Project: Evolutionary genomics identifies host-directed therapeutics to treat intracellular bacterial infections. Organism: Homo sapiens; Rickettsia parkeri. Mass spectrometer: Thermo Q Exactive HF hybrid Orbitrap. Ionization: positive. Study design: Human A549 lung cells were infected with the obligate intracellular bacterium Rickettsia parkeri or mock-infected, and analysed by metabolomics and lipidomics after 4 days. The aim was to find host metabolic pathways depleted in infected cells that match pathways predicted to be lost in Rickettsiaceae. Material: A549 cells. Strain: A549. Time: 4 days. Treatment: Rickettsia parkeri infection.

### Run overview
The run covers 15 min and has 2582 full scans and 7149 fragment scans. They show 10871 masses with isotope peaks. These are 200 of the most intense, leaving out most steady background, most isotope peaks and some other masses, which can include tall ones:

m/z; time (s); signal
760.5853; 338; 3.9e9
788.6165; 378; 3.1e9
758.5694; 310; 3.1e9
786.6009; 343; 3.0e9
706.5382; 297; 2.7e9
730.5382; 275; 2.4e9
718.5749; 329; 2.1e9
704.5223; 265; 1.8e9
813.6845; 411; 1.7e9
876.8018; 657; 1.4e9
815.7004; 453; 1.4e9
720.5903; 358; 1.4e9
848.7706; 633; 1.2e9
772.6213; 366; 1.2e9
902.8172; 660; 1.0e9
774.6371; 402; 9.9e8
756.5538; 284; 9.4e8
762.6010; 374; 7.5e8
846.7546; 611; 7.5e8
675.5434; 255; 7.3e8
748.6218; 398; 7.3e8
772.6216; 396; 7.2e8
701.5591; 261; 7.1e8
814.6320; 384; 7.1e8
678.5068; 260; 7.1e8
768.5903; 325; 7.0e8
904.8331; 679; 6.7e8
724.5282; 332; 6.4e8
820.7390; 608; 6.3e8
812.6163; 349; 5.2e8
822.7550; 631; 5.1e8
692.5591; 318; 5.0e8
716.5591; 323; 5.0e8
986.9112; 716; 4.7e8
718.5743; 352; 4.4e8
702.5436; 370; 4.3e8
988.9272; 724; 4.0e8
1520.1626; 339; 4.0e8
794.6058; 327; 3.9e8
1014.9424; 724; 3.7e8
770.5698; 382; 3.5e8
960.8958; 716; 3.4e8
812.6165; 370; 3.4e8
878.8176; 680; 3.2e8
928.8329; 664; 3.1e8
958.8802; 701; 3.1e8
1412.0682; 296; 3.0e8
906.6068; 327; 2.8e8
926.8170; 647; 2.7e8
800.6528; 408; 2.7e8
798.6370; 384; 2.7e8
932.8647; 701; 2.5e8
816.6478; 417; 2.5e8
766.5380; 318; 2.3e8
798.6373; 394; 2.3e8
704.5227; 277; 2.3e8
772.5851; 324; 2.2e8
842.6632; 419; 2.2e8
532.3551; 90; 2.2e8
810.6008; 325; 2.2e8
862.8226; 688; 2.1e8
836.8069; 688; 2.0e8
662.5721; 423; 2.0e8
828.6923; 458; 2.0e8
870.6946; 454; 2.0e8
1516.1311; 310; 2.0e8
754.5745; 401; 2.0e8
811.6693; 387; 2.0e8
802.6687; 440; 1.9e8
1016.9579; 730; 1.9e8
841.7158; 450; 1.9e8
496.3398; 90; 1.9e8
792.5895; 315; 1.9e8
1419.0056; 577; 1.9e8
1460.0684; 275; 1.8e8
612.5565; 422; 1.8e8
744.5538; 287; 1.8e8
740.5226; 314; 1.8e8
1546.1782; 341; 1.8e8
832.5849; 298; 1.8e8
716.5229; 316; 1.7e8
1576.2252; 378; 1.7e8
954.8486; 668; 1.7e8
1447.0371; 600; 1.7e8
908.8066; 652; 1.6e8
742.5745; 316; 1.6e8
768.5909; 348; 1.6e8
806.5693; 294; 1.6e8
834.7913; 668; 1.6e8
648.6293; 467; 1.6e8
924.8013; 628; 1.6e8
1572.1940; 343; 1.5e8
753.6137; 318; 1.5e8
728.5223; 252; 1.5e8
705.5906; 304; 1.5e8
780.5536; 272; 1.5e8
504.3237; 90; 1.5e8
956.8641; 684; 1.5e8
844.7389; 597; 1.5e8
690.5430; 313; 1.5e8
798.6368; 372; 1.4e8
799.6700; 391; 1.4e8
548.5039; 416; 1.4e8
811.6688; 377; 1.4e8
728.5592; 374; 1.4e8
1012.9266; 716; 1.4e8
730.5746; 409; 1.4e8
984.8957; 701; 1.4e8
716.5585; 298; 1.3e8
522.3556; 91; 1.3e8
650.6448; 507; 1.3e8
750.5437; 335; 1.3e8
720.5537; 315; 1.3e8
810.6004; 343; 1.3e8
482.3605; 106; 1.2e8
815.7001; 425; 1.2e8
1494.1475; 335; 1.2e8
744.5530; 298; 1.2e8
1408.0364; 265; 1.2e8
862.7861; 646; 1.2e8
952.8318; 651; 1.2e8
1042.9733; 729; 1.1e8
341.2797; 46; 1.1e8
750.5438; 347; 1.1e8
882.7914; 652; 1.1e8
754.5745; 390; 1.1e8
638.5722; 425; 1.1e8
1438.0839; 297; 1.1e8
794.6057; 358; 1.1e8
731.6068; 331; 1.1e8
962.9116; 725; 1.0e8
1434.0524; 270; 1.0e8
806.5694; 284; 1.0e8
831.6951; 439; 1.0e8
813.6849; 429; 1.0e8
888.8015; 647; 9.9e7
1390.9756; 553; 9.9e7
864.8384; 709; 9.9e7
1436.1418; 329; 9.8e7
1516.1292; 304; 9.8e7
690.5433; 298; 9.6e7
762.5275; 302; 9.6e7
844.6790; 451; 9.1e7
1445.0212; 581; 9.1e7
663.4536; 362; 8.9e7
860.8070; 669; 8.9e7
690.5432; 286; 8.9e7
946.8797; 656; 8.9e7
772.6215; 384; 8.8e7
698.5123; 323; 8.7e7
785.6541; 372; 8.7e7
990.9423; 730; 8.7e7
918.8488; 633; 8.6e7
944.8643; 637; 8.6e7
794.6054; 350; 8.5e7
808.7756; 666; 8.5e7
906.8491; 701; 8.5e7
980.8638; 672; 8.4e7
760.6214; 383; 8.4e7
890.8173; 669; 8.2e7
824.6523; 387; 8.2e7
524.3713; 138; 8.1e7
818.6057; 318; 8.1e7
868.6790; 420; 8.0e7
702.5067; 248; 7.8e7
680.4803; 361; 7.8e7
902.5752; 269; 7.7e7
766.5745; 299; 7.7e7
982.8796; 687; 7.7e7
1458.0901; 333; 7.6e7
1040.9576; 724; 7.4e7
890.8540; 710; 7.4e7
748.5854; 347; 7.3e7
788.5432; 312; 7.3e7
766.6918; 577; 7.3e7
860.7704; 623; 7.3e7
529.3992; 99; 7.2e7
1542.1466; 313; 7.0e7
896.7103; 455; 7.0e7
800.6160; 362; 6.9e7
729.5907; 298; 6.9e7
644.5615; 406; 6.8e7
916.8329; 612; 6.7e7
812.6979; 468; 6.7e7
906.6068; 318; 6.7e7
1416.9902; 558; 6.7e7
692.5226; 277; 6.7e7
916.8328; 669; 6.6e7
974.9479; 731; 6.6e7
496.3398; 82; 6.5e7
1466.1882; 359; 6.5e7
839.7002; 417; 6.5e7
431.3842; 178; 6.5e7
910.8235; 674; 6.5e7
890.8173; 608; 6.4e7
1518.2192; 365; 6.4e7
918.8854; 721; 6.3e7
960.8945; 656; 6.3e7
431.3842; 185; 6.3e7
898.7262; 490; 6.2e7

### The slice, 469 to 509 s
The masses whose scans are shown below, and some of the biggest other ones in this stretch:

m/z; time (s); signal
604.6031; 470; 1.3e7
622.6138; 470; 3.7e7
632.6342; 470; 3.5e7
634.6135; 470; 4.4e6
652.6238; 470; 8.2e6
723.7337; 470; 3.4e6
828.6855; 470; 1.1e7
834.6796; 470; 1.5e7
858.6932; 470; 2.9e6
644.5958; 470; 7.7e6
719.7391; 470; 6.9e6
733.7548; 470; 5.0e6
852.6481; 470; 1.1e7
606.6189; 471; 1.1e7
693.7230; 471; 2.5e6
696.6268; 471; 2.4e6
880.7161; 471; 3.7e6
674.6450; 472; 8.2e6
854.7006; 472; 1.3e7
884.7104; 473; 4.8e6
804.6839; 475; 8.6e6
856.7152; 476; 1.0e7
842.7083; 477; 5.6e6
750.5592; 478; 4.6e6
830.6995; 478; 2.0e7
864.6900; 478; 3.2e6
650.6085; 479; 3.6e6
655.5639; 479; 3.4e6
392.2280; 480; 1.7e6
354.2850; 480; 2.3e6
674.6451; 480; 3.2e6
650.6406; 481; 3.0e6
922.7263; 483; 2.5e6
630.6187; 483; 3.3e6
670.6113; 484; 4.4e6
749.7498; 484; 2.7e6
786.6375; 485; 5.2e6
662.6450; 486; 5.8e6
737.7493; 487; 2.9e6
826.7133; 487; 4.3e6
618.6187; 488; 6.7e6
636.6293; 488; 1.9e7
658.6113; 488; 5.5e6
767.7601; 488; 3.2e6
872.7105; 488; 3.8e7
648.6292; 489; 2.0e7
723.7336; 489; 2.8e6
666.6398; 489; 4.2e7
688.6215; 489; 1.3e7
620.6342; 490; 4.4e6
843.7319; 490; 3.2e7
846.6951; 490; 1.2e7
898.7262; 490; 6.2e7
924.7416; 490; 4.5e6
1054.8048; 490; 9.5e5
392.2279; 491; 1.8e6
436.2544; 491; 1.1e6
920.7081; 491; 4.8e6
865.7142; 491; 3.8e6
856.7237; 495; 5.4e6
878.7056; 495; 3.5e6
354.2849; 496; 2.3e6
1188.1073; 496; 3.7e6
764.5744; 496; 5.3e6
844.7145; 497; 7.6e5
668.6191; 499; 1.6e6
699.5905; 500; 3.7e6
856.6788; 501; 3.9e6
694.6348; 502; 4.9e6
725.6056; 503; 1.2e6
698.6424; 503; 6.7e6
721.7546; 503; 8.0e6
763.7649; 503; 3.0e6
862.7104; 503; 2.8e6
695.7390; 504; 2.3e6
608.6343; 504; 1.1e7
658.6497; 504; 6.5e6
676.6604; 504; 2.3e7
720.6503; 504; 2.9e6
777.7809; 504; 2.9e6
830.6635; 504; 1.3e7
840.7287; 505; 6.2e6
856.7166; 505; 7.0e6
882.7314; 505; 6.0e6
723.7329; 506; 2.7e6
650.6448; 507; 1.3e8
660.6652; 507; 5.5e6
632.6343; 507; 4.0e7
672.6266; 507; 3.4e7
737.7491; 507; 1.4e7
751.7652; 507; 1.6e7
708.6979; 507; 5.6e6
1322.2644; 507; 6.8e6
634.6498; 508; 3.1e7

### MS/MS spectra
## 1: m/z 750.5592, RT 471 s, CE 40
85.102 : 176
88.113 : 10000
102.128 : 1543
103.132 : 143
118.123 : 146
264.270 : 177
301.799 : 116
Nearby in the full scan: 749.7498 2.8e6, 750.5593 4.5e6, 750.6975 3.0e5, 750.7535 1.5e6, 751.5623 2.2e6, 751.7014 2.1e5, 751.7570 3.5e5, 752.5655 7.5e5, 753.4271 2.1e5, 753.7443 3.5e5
Low-mass fragments fit 102.128 C6H16N+, 88.113 C5H14N+. Formula candidates: C47H77NO4P+, score 0.16.

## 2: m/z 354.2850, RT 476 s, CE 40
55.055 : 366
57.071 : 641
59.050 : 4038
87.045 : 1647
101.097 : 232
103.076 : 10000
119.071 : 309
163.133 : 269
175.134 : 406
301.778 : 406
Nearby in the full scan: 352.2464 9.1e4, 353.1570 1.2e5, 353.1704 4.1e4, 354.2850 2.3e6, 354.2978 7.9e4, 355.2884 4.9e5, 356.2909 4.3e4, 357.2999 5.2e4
Ion C17H40NO6+, likely [M+NH4]+ of C17H36O6; structure open. Likely class: Organooxygen compounds.
Possible structures for C17H36O6 [M+NH4]+ (probability): CCCCOCCOCCOCOCCOCCOCCCC (0.38); something else (0.62)
Peaks: 175.134 C9H19O3+; 103.076 C5H11O2+; 87.045 C4H7O2+; 59.050 C3H7O+; 57.071 C4H9+

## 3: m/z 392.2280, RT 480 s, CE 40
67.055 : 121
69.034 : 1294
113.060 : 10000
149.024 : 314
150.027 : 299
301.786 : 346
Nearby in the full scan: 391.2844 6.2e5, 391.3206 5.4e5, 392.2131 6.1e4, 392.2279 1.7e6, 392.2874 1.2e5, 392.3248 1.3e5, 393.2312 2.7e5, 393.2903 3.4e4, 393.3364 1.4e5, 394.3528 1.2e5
Ion C18H34NO8+, likely [M+NH4]+ of C18H30O8; structure open.
Possible structures for C18H30O8 [M+NH4]+ (probability): C=C(C)C(=O)OCCOCCOCCOCCOCCOC(=O)C(=C)C (0.53); something else (0.47)
Peaks: 113.060 C6H9O2+; 69.034 C4H5O+

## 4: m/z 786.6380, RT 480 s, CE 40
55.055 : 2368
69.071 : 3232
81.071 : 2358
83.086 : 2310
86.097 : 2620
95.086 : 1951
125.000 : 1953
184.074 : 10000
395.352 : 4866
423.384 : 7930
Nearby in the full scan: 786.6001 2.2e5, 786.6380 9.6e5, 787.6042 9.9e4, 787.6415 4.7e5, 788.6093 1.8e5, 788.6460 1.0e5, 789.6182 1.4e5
Ion formula C45H89NO7P+; adduct and structure open.
Peaks: 184.074 C5H15NO4P+; 125.000 C2H6O4P+; 95.086 C7H11+; 86.097 C5H12N+; 83.086 C6H11+; 81.071 C6H9+; 69.071 C5H9+; 55.055 C4H7+

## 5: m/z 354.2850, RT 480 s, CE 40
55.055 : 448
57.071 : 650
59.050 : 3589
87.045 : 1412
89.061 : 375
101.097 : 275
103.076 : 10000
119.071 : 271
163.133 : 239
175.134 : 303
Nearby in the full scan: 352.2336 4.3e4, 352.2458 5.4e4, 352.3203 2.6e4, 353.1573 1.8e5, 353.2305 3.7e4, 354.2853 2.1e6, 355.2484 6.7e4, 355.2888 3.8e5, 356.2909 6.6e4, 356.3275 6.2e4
Ion C17H40NO6+, likely [M+NH4]+ of C17H36O6; structure open. Likely class: Organooxygen compounds.
Possible structures for C17H36O6 [M+NH4]+ (probability): CCCCOCCOCCOCOCCOCCOCCCC (0.38); something else (0.62)
Peaks: 103.076 C5H11O2+; 87.045 C4H7O2+; 59.050 C3H7O+; 57.071 C4H9+; 55.055 C4H7+

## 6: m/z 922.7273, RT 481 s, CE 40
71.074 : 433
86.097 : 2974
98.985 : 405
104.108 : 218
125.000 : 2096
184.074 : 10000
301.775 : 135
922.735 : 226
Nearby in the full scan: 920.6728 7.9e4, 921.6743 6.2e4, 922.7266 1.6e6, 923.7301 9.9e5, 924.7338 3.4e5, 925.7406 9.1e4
Fragments are those of a phosphatidylcholine. Mass fits PC 46:4, C54H100NO8P, as [M+H]+. Sum composition; the individual chains are not resolved.
Peaks: 922.735 precursor; 184.074 C5H15NO4P+; 125.000 C2H6O4P+; 98.985 H4O4P+; 86.097 C5H12N+

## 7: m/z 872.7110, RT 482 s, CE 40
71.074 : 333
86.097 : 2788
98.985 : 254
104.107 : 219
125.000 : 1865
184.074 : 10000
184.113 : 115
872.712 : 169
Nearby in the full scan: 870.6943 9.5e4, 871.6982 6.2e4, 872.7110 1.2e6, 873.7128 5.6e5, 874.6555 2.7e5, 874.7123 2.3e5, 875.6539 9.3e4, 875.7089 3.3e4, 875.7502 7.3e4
[M+H]+ of PC 42:1, C50H98NO8P (rule-based lipid annotation).
Peaks: 872.712 precursor; 184.074 C5H15NO4P+; 125.000 C2H6O4P+; 86.097 C5H12N+

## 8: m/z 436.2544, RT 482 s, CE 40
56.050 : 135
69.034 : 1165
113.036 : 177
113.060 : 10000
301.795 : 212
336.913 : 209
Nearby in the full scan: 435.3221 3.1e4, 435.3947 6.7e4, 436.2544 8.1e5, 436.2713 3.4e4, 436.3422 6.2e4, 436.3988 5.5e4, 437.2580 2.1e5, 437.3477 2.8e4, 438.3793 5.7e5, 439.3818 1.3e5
Ion C20H38NO9+, likely [M+NH4]+ of C20H34O9; structure open. Likely class: Carboxylic acids and derivatives.
Possible structures for C20H34O9 [M+NH4]+ (probability): C=C(C)C(=O)OCCOCCOCCOCCOCCOCCOC(=O)C(=C)C (0.56); something else (0.44)
Peaks: 113.060 C6H9O2+; 69.034 C4H5O+

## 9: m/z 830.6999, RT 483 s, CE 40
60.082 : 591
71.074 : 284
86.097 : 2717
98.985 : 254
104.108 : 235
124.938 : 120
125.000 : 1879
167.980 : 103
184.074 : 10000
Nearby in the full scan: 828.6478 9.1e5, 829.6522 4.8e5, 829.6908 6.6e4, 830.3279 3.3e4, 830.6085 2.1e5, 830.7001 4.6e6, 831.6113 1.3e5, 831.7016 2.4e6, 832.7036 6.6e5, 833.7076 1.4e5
Lipid: PC O-40:1 (C48H96NO7P, [M+H]+).
Peaks: 184.074 C5H15NO4P+; 125.000 C2H6O4P+; 86.097 C5H12N+; 60.082 C3H10N+

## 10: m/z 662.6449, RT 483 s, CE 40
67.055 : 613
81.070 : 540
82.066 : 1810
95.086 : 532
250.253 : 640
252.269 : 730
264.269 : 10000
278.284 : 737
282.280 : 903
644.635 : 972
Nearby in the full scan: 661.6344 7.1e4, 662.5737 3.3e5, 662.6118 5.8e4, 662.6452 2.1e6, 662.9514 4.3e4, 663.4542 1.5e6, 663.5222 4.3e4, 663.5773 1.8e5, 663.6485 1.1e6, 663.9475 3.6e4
[M+H]+ of Cer 18:1;O2/25:1, C43H83NO3 (rule-based lipid annotation). Double-bond positions are not determined.
Peaks: 282.280 C18H36NO+; 252.269 C17H34N+; 95.086 C7H11+; 82.066 C5H8N+; 81.070 C6H9+; 67.055 C5H7+

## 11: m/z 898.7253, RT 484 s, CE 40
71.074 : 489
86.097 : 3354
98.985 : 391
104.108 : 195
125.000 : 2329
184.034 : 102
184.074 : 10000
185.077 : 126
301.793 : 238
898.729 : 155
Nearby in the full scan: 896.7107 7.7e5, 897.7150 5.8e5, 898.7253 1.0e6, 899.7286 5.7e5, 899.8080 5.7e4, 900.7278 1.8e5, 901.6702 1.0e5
Fragments are those of a phosphatidylcholine. Mass fits PC 44:2, C52H100NO8P, as [M+H]+.
Peaks: 898.729 precursor; 184.074 C5H15NO4P+; 125.000 C2H6O4P+; 86.097 C5H12N+

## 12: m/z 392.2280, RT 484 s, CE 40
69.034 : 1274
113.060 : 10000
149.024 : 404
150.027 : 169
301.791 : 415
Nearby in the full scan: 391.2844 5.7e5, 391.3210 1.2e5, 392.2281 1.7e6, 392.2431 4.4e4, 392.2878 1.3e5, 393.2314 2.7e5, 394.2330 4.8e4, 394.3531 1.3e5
Ion C18H34NO8+, likely [M+NH4]+ of C18H30O8; structure open.
Possible structures for C18H30O8 [M+NH4]+ (probability): C=C(C)C(=O)OCCOCCOCCOCCOCCOC(=O)C(=C)C (0.53); something else (0.47)
Peaks: 149.024 C8H5O3+; 113.060 C6H9O2+; 69.034 C4H5O+

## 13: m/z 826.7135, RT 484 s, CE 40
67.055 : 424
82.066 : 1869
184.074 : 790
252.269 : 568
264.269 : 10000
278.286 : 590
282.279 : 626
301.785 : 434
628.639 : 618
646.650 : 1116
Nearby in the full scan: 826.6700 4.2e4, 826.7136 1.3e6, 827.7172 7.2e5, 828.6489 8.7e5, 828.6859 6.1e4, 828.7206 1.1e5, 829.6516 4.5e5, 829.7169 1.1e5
Lipid: HexCer 18:1;O2/25:0 (C49H95NO8, [M+H]+).
Peaks: 278.286 C19H36N+; 252.269 C17H34N+; 82.066 C5H8N+; 67.055 C5H7+

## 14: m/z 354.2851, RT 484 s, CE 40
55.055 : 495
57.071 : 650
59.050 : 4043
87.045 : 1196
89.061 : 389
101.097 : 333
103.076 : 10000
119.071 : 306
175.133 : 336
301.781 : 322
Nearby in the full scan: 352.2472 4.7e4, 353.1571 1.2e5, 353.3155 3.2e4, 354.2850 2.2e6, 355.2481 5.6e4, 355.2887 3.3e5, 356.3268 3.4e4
Ion C17H40NO6+, likely [M+NH4]+ of C17H36O6; structure open. Likely class: Organooxygen compounds.
Possible structures for C17H36O6 [M+NH4]+ (probability): CCCCOCCOCCOCOCCOCCOCCCC (0.38); something else (0.62)
Peaks: 103.076 C5H11O2+; 87.045 C4H7O2+; 59.050 C3H7O+; 57.071 C4H9+; 55.055 C4H7+

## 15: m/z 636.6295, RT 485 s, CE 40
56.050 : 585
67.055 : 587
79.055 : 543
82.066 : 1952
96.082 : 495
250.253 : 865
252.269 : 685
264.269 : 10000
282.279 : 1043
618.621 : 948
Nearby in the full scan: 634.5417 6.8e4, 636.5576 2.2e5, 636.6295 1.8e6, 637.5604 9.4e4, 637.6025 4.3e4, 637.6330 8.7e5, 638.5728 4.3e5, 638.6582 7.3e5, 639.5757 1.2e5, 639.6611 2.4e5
ceramide; Cer 18:1;O2/23:0; C41H81NO3; [M+H]+. Double-bond positions are not determined.
Peaks: 618.621 C41H80NO2+; 96.082 C6H10N+; 82.066 C5H8N+; 79.055 C6H7+; 67.055 C5H7+; 56.050 C3H6N+

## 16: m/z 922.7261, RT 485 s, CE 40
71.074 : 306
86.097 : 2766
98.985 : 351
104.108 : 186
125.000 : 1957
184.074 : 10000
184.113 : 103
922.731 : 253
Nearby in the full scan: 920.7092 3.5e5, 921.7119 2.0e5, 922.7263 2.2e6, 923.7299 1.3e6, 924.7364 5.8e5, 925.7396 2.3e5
phosphatidylcholine; PC 46:4; C54H100NO8P; [M+H]+. Sum composition; the individual chains are not resolved.
Peaks: 922.731 precursor; 184.074 C5H15NO4P+; 125.000 C2H6O4P+; 86.097 C5H12N+

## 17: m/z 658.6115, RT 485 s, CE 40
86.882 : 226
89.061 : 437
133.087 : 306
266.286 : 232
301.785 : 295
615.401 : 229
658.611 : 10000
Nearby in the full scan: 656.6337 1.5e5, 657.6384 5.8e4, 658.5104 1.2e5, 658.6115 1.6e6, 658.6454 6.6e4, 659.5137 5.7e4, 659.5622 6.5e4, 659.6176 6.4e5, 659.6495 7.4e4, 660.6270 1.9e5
Appears at about the same time as scan 15, and the two masses fit one molecule, C41H81NO3, as [M+H]+ there and [M+Na]+ here. Lipid Cer 41:1;O2 (C41H81NO3, [M+Na]+); chains and positions are not fixed. This ion alone may not settle the call.
Peaks: 658.611 precursor; 266.286 C18H36N+

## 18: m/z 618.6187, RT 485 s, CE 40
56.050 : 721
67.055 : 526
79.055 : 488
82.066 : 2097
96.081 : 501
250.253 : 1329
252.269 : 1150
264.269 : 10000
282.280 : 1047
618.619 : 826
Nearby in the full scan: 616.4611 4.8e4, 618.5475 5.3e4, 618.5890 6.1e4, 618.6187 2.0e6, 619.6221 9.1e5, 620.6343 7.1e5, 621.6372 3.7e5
Comes out with scan 15, and the two masses fit one molecule, C41H81NO3, as [M+H]+ there and [M+H-H2O]+ here. Level 3: Cer 18:1;O2/23:0 | C41H81NO3 | [M+H-H2O]+.
Peaks: 618.619 precursor; 96.081 C6H10N+; 82.066 C5H8N+; 79.055 C6H7+; 67.055 C5H7+; 56.050 C3H6N+

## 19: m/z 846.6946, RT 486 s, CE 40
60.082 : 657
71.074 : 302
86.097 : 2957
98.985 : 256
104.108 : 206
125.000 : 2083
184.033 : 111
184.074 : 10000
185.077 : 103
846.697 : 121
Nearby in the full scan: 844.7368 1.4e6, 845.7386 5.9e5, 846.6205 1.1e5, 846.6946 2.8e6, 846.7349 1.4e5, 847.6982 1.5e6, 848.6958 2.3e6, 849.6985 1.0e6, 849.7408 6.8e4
phosphatidylcholine; PC 40:0; C48H96NO8P; [M+H]+. Sum composition; the individual chains are not resolved.
Peaks: 846.697 precursor; 184.074 C5H15NO4P+; 125.000 C2H6O4P+; 86.097 C5H12N+; 60.082 C3H10N+

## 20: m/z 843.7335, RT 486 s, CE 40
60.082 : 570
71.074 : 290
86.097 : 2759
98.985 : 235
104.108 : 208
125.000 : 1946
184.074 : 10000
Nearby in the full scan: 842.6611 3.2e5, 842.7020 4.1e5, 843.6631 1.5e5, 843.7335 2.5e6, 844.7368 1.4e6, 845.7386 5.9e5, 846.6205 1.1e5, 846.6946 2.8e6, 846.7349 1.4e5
sphingomyelin; SM 44:1;O2; C49H99N2O6P; [M+H]+.
Peaks: 184.074 C5H15NO4P+; 125.000 C2H6O4P+; 86.097 C5H12N+; 60.082 C3H10N+

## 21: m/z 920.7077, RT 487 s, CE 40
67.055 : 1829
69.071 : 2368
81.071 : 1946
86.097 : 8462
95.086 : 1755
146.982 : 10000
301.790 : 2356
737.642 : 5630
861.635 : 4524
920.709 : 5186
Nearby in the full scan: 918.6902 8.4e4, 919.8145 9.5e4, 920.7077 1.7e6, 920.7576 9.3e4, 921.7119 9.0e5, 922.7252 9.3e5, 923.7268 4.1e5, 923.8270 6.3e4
Elutes with scan 11, and together they fit one molecule, C52H100NO8P, as [M+H]+ there and [M+Na]+ here. That would make the ion C52H100NNaO8P+.
Peaks: 920.709 precursor; 146.982 C2H5NaO4P+; 95.086 C7H11+; 86.097 C5H12N+; 81.071 C6H9+; 69.071 C5H9+; 67.055 C5H7+

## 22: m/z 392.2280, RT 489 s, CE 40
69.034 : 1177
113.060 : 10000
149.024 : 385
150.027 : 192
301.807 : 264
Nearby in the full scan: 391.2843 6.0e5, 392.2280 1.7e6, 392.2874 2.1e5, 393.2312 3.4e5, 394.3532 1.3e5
Ion C18H34NO8+, likely [M+NH4]+ of C18H30O8; structure open.
Possible structures for C18H30O8 [M+NH4]+ (probability): C=C(C)C(=O)OCCOCCOCCOCCOCCOC(=O)C(=C)C (0.53); something else (0.47)
Peaks: 113.060 C6H9O2+; 69.034 C4H5O+

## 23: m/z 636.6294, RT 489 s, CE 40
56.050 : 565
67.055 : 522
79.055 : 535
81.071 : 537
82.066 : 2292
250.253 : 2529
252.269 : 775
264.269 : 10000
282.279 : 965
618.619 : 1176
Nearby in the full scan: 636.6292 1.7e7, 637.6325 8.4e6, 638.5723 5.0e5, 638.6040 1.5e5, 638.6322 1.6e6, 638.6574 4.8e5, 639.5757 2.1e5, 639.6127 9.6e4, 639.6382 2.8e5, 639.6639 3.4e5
Ion formula C41H82NO3+; adduct and structure open.

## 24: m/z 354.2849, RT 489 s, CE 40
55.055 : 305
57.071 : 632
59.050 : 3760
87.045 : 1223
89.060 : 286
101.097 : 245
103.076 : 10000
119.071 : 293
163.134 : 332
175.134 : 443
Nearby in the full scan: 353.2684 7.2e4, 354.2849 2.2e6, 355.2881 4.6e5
Ion C17H40NO6+, likely [M+NH4]+ of C17H36O6; structure open.
Possible structures for C17H36O6 [M+NH4]+ (probability): CCCCOCCOCCOCOCCOCCOCCCC (0.38); something else (0.62)
Peaks: 175.134 C9H19O3+; 103.076 C5H11O2+; 87.045 C4H7O2+; 59.050 C3H7O+; 57.071 C4H9+

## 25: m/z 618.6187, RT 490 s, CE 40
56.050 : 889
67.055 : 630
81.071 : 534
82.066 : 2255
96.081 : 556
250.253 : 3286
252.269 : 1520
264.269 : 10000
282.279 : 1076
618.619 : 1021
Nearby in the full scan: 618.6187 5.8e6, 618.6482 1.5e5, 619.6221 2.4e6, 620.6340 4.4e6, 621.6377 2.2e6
Appears at about the same time as scan 15, and the two masses fit one molecule, C41H81NO3, as [M+H]+ there and [M+H-H2O]+ here. ceramide; Cer 41:1;O2; C41H81NO3; [M+H-H2O]+. Only the total of carbons and double bonds is known.
Peaks: 618.619 precursor; 96.081 C6H10N+; 82.066 C5H8N+; 81.071 C6H9+; 67.055 C5H7+; 56.050 C3H6N+

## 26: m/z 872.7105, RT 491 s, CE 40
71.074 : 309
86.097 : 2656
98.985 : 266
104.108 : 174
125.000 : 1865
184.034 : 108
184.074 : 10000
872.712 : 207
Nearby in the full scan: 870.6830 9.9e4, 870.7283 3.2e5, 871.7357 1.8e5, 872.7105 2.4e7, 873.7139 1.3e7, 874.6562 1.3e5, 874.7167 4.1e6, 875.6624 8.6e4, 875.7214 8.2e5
Fragments are those of a phosphatidylcholine. Mass fits PC 42:1, C50H98NO8P, as [M+H]+.
Peaks: 872.712 precursor; 184.074 C5H15NO4P+; 125.000 C2H6O4P+; 86.097 C5H12N+

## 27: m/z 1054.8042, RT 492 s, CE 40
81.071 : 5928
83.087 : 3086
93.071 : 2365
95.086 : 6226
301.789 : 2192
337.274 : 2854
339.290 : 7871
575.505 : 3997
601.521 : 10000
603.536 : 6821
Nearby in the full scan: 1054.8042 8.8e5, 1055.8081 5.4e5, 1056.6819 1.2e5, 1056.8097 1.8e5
Low-mass fragments fit 95.086 C7H11+, 93.071 C7H9+, 83.087 C6H11+, 81.071 C6H9+.

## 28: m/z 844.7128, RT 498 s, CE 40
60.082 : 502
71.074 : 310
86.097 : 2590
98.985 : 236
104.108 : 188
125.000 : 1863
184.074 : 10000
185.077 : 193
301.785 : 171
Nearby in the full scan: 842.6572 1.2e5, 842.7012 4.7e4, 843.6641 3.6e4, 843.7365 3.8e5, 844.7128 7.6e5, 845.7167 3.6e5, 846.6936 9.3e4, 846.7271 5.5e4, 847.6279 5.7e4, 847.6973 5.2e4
ether phosphatidylcholine; PC O-41:1; C49H98NO7P; [M+H]+.
Peaks: 184.074 C5H15NO4P+; 125.000 C2H6O4P+; 86.097 C5H12N+; 60.082 C3H10N+

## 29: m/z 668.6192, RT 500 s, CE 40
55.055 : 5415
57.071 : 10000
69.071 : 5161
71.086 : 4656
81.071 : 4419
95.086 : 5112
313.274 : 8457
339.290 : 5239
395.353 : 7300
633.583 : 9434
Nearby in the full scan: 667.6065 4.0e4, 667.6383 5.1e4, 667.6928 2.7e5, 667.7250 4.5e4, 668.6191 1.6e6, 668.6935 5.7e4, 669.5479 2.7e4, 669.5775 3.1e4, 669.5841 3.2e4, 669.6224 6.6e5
Ion formula C41H82NO5+; adduct and structure open.
Peaks: 339.290 C21H39O3+; 95.086 C7H11+; 81.071 C6H9+; 71.086 C5H11+; 69.071 C5H9+; 57.071 C4H9+; 55.055 C4H7+

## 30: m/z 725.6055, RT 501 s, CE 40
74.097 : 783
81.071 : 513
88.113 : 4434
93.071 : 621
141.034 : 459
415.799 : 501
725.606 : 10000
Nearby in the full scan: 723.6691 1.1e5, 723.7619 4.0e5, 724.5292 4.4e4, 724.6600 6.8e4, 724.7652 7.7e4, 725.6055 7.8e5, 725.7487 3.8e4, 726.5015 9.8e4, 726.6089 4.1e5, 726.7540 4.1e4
Ion formula C45H82NaO5+; adduct and structure open. This ion alone may not settle the call.

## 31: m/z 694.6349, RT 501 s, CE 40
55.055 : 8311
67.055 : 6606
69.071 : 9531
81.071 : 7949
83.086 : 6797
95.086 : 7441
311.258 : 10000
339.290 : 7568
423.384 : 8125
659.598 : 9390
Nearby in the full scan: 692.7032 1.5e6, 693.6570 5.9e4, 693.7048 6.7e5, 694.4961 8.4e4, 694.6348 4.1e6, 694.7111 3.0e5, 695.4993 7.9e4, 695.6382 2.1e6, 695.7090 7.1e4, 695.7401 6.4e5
Ion formula C43H84NO5+; adduct and structure open.
Peaks: 95.086 C7H11+; 83.086 C6H11+; 81.071 C6H9+; 69.071 C5H9+; 67.055 C5H7+; 55.055 C4H7+

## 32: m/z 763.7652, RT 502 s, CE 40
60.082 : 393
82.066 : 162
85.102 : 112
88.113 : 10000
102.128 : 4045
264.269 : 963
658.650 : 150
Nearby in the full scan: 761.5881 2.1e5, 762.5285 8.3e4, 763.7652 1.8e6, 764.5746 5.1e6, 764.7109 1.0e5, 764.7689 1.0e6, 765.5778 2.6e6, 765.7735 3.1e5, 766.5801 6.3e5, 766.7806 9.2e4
Low-mass fragments fit 102.128 C6H16N+, 88.113 C5H14N+.

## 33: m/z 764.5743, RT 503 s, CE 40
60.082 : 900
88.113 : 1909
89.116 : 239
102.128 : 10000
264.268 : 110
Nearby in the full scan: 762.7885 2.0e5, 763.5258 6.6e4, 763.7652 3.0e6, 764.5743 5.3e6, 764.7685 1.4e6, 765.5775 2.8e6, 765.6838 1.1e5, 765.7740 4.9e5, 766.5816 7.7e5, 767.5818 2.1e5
Low-mass fragments fit 102.128 C6H16N+, 88.113 C5H14N+, 60.082 C3H10N+.

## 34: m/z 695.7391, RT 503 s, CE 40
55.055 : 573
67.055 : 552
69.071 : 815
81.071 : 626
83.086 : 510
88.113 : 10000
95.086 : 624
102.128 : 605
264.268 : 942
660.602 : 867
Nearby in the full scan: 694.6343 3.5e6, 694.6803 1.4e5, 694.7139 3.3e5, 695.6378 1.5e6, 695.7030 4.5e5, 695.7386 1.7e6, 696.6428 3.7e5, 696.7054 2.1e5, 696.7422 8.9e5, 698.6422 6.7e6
Formula candidates: C45H95N2O2+, score 0.73. Assuming C45H95N2O2+: assigned product ions: 102.128 C6H16N+, 95.086 C7H11+, 88.113 C5H14N+, 83.086 C6H11+, 81.071 C6H9+, 69.071 C5H9+, 67.055 C5H7+, 55.055 C4H7+. The spectrum may be mixed.

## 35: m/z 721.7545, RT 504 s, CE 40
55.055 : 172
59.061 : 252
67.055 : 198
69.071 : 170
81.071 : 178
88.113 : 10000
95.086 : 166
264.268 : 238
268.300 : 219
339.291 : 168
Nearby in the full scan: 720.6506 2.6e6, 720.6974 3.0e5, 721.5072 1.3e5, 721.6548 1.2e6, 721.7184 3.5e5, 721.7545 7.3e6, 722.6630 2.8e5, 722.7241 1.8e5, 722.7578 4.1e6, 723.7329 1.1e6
Low-mass fragments fit 88.113 C5H14N+. Formula candidates: C47H97N2O2+, score 0.88.

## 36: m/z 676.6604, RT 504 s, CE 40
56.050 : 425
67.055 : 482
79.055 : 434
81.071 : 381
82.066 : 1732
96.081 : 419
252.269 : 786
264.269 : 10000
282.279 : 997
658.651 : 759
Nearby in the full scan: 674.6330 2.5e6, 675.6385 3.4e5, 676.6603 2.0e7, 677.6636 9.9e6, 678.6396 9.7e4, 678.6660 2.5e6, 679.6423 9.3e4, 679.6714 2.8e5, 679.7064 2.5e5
Fragments are those of a ceramide. Mass fits Cer 18:1;O2/26:1, C44H85NO3, as [M+H]+. Double-bond positions are not determined.
Peaks: 96.081 C6H10N+; 82.066 C5H8N+; 79.055 C6H7+; 67.055 C5H7+; 56.050 C3H6N+

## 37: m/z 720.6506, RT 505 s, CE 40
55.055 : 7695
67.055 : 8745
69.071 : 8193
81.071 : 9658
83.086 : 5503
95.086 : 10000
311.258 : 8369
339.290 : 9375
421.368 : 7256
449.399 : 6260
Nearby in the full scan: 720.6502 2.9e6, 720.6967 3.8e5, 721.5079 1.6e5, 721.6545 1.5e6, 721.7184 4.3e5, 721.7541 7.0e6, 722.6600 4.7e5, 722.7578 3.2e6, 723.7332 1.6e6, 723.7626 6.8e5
[M+NH4]+ of DG 42:3, C45H82O5 (rule-based lipid annotation). Sum composition; the individual chains are not resolved.
Peaks: 95.086 C7H11+; 83.086 C6H11+; 81.071 C6H9+; 69.071 C5H9+; 67.055 C5H7+; 55.055 C4H7+

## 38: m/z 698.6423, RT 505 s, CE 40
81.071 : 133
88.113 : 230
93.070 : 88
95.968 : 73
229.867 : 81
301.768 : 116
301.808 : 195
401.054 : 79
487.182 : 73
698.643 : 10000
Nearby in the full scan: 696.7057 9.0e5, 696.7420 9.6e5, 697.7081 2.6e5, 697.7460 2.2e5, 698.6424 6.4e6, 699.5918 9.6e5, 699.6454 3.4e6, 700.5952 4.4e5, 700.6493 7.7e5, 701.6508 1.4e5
Appears at about the same time as scan 36, and the two masses fit one molecule, C44H85NO3, as [M+H]+ there and [M+Na]+ here. The ion is then C44H85NNaO3+.

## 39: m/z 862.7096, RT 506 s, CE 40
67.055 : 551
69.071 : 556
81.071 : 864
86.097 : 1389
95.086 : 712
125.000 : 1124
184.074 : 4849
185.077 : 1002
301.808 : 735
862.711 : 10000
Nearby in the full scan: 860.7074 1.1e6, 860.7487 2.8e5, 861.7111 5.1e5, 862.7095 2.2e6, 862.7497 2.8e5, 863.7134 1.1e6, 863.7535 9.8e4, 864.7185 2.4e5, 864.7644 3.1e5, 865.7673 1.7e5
Low-mass fragments fit 95.086 C7H11+, 86.097 C5H12N+, 81.071 C6H9+, 69.071 C5H9+, 67.055 C5H7+.

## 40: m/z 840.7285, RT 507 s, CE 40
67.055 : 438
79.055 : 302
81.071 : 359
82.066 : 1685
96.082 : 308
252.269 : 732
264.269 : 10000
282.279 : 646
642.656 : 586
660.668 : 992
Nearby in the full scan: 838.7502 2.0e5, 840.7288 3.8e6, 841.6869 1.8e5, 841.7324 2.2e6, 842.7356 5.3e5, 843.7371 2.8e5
hexosylceramide; HexCer 18:1;O2/26:0; C50H97NO8; [M+H]+.
Peaks: 660.668 C44H86NO2+; 82.066 C5H8N+; 67.055 C5H7+

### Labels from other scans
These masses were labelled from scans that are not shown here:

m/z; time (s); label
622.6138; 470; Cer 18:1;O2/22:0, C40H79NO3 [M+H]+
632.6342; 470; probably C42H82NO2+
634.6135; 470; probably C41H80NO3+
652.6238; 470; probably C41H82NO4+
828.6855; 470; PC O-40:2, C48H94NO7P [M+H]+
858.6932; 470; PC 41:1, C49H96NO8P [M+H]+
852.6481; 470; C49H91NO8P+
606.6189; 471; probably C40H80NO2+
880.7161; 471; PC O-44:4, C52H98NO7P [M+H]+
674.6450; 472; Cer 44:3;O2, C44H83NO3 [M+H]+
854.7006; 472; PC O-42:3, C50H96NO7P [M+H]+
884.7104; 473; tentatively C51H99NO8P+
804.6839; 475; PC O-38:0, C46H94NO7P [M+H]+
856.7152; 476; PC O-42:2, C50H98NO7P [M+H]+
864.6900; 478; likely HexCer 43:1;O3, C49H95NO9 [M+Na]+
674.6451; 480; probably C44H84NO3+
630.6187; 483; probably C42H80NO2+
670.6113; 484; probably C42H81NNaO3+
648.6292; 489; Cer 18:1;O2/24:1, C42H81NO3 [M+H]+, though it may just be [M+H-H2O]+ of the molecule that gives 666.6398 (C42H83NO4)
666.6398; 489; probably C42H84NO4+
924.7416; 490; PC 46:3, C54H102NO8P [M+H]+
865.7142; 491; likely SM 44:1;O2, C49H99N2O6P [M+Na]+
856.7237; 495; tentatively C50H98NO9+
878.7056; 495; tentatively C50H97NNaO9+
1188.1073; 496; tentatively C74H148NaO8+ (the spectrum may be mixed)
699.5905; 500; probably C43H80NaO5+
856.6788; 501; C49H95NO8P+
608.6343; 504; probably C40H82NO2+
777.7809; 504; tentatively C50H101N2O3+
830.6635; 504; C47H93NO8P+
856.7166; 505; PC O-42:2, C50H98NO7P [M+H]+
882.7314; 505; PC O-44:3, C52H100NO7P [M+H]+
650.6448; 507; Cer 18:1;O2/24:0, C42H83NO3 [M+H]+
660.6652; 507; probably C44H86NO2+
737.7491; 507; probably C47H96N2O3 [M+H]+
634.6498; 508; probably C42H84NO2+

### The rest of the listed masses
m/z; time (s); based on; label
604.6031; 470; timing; probably [M+H-H2O]+ of the molecule that gives 622.6138 (Cer 18:1;O2/22:0)
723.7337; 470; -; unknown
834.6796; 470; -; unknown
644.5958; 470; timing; probably [M+Na]+ of the molecule that gives 622.6138 (Cer 18:1;O2/22:0)
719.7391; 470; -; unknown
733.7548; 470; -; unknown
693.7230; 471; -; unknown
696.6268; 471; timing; probably [M+Na]+ of the molecule that gives 674.6450 (Cer 44:3;O2)
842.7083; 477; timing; probably [M+H]+ of the molecule that gives 864.6900 (likely HexCer 43:1;O3)
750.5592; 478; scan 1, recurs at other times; unknown (perhaps background, or a peak's tail)
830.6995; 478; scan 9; PC O-40:1, C48H96NO7P [M+H]+
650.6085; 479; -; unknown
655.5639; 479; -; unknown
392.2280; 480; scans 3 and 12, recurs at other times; probably C18H30O8 [M+NH4]+ (perhaps background, or a peak's tail)
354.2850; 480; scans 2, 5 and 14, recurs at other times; probably C17H36O6 [M+NH4]+ (perhaps background, or a peak's tail)
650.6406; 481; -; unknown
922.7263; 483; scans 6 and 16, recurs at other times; PC 46:4, C54H100NO8P [M+H]+ (perhaps background, or a peak's tail)
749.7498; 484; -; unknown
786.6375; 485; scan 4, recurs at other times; C45H89NO7P+ (perhaps background, or a peak's tail)
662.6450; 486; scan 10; Cer 18:1;O2/25:1, C43H83NO3 [M+H]+
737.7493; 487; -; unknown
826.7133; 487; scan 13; HexCer 18:1;O2/25:0, C49H95NO8 [M+H]+
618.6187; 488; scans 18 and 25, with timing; probably [M+H-H2O]+ of the molecule that gives 636.6293 (Cer 18:1;O2/23:0)
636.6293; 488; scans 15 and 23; Cer 18:1;O2/23:0, C41H81NO3 [M+H]+
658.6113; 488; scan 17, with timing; probably [M+Na]+ of the molecule that gives 636.6293 (Cer 18:1;O2/23:0)
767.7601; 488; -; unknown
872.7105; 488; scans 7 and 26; PC 42:1, C50H98NO8P [M+H]+
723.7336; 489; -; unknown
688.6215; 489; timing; probably [M+Na]+ of the molecule that gives 666.6398 (C42H83NO4)
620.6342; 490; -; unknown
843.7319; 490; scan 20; SM 44:1;O2, C49H99N2O6P [M+H]+
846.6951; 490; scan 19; PC 40:0, C48H96NO8P [M+H]+
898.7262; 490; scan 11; PC 44:2, C52H100NO8P [M+H]+
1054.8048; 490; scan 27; unknown
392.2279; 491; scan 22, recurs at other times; probably C18H30O8 [M+NH4]+ (perhaps background, or a peak's tail)
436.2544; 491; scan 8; probably C20H34O9 [M+NH4]+
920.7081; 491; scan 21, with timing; probably [M+Na]+ of the molecule that gives 898.7262 (PC 44:2)
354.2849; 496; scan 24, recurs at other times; probably C17H36O6 [M+NH4]+ (perhaps background, or a peak's tail)
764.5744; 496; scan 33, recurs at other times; unknown (perhaps background, or a peak's tail)
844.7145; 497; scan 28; PC O-41:1, C49H98NO7P [M+H]+
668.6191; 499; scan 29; C41H82NO5+
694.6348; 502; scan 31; C43H84NO5+
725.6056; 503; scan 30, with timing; probably [M+Na]+ of the molecule that gives 720.6503 (DG 42:3)
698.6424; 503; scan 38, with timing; probably [M+Na]+ of the molecule that gives 676.6604 (Cer 18:1;O2/26:1)
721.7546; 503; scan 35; unknown
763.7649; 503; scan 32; unknown
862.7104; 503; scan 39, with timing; probably [M+Na]+ of the molecule that gives 840.7287 (HexCer 18:1;O2/26:0)
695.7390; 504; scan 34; unknown
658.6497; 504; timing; probably [M+H-H2O]+ of the molecule that gives 676.6604 (Cer 18:1;O2/26:1)
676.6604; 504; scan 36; Cer 18:1;O2/26:1, C44H85NO3 [M+H]+
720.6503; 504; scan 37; DG 42:3, C45H82O5 [M+NH4]+
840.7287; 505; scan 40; HexCer 18:1;O2/26:0, C50H97NO8 [M+H]+
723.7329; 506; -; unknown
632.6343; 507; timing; probably [M+H-H2O]+ of the molecule that gives 650.6448 (Cer 18:1;O2/24:0)
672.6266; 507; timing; probably [M+Na]+ of the molecule that gives 650.6448 (Cer 18:1;O2/24:0)
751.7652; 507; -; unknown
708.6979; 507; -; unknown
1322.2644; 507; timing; probably [2M+Na]+ of the molecule that gives 650.6448 (Cer 18:1;O2/24:0)

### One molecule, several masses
- At 470 s, 3 masses probably come from one molecule, Cer 18:1;O2/22:0 (C40H79NO3): 622.6138 [M+H]+, 644.5958 [M+Na]+ and 604.6031 [M+H-H2O]+.
- At 472 s, 2 masses probably come from one molecule, Cer 44:3;O2 (C44H83NO3): 674.6450 [M+H]+ and 696.6268 [M+Na]+.
- At 478 s, 2 masses probably come from one molecule, likely HexCer 43:1;O3 (C49H95NO9): 864.6900 [M+Na]+ and 842.7083 [M+H]+.
- At 488 s, 3 masses probably come from one molecule, Cer 18:1;O2/23:0 (C41H81NO3): 636.6293 [M+H]+, 658.6113 [M+Na]+ and 618.6187 [M+H-H2O]+.
- At 489 s, 2 masses probably come from one molecule, C42H83NO4: 666.6398 [M+H]+ and 688.6215 [M+Na]+.
- At 490 s, 2 masses probably come from one molecule, PC 44:2 (C52H100NO8P): 898.7262 [M+H]+ and 920.7081 [M+Na]+.
- At 504 s, 3 masses probably come from one molecule, Cer 18:1;O2/26:1 (C44H85NO3): 676.6604 [M+H]+, 698.6424 [M+Na]+ and 658.6497 [M+H-H2O]+.
- At 504 s, 2 masses probably come from one molecule, DG 42:3 (C45H82O5): 720.6503 [M+NH4]+ and 725.6056 [M+Na]+.
- At 505 s, 2 masses probably come from one molecule, HexCer 18:1;O2/26:0 (C50H97NO8): 840.7287 [M+H]+ and 862.7104 [M+Na]+.
- At 507 s, 4 masses probably come from one molecule, Cer 18:1;O2/24:0 (C42H83NO3): 650.6448 [M+H]+, 672.6266 [M+Na]+, 632.6343 [M+H-H2O]+ and 1322.2644 [2M+Na]+.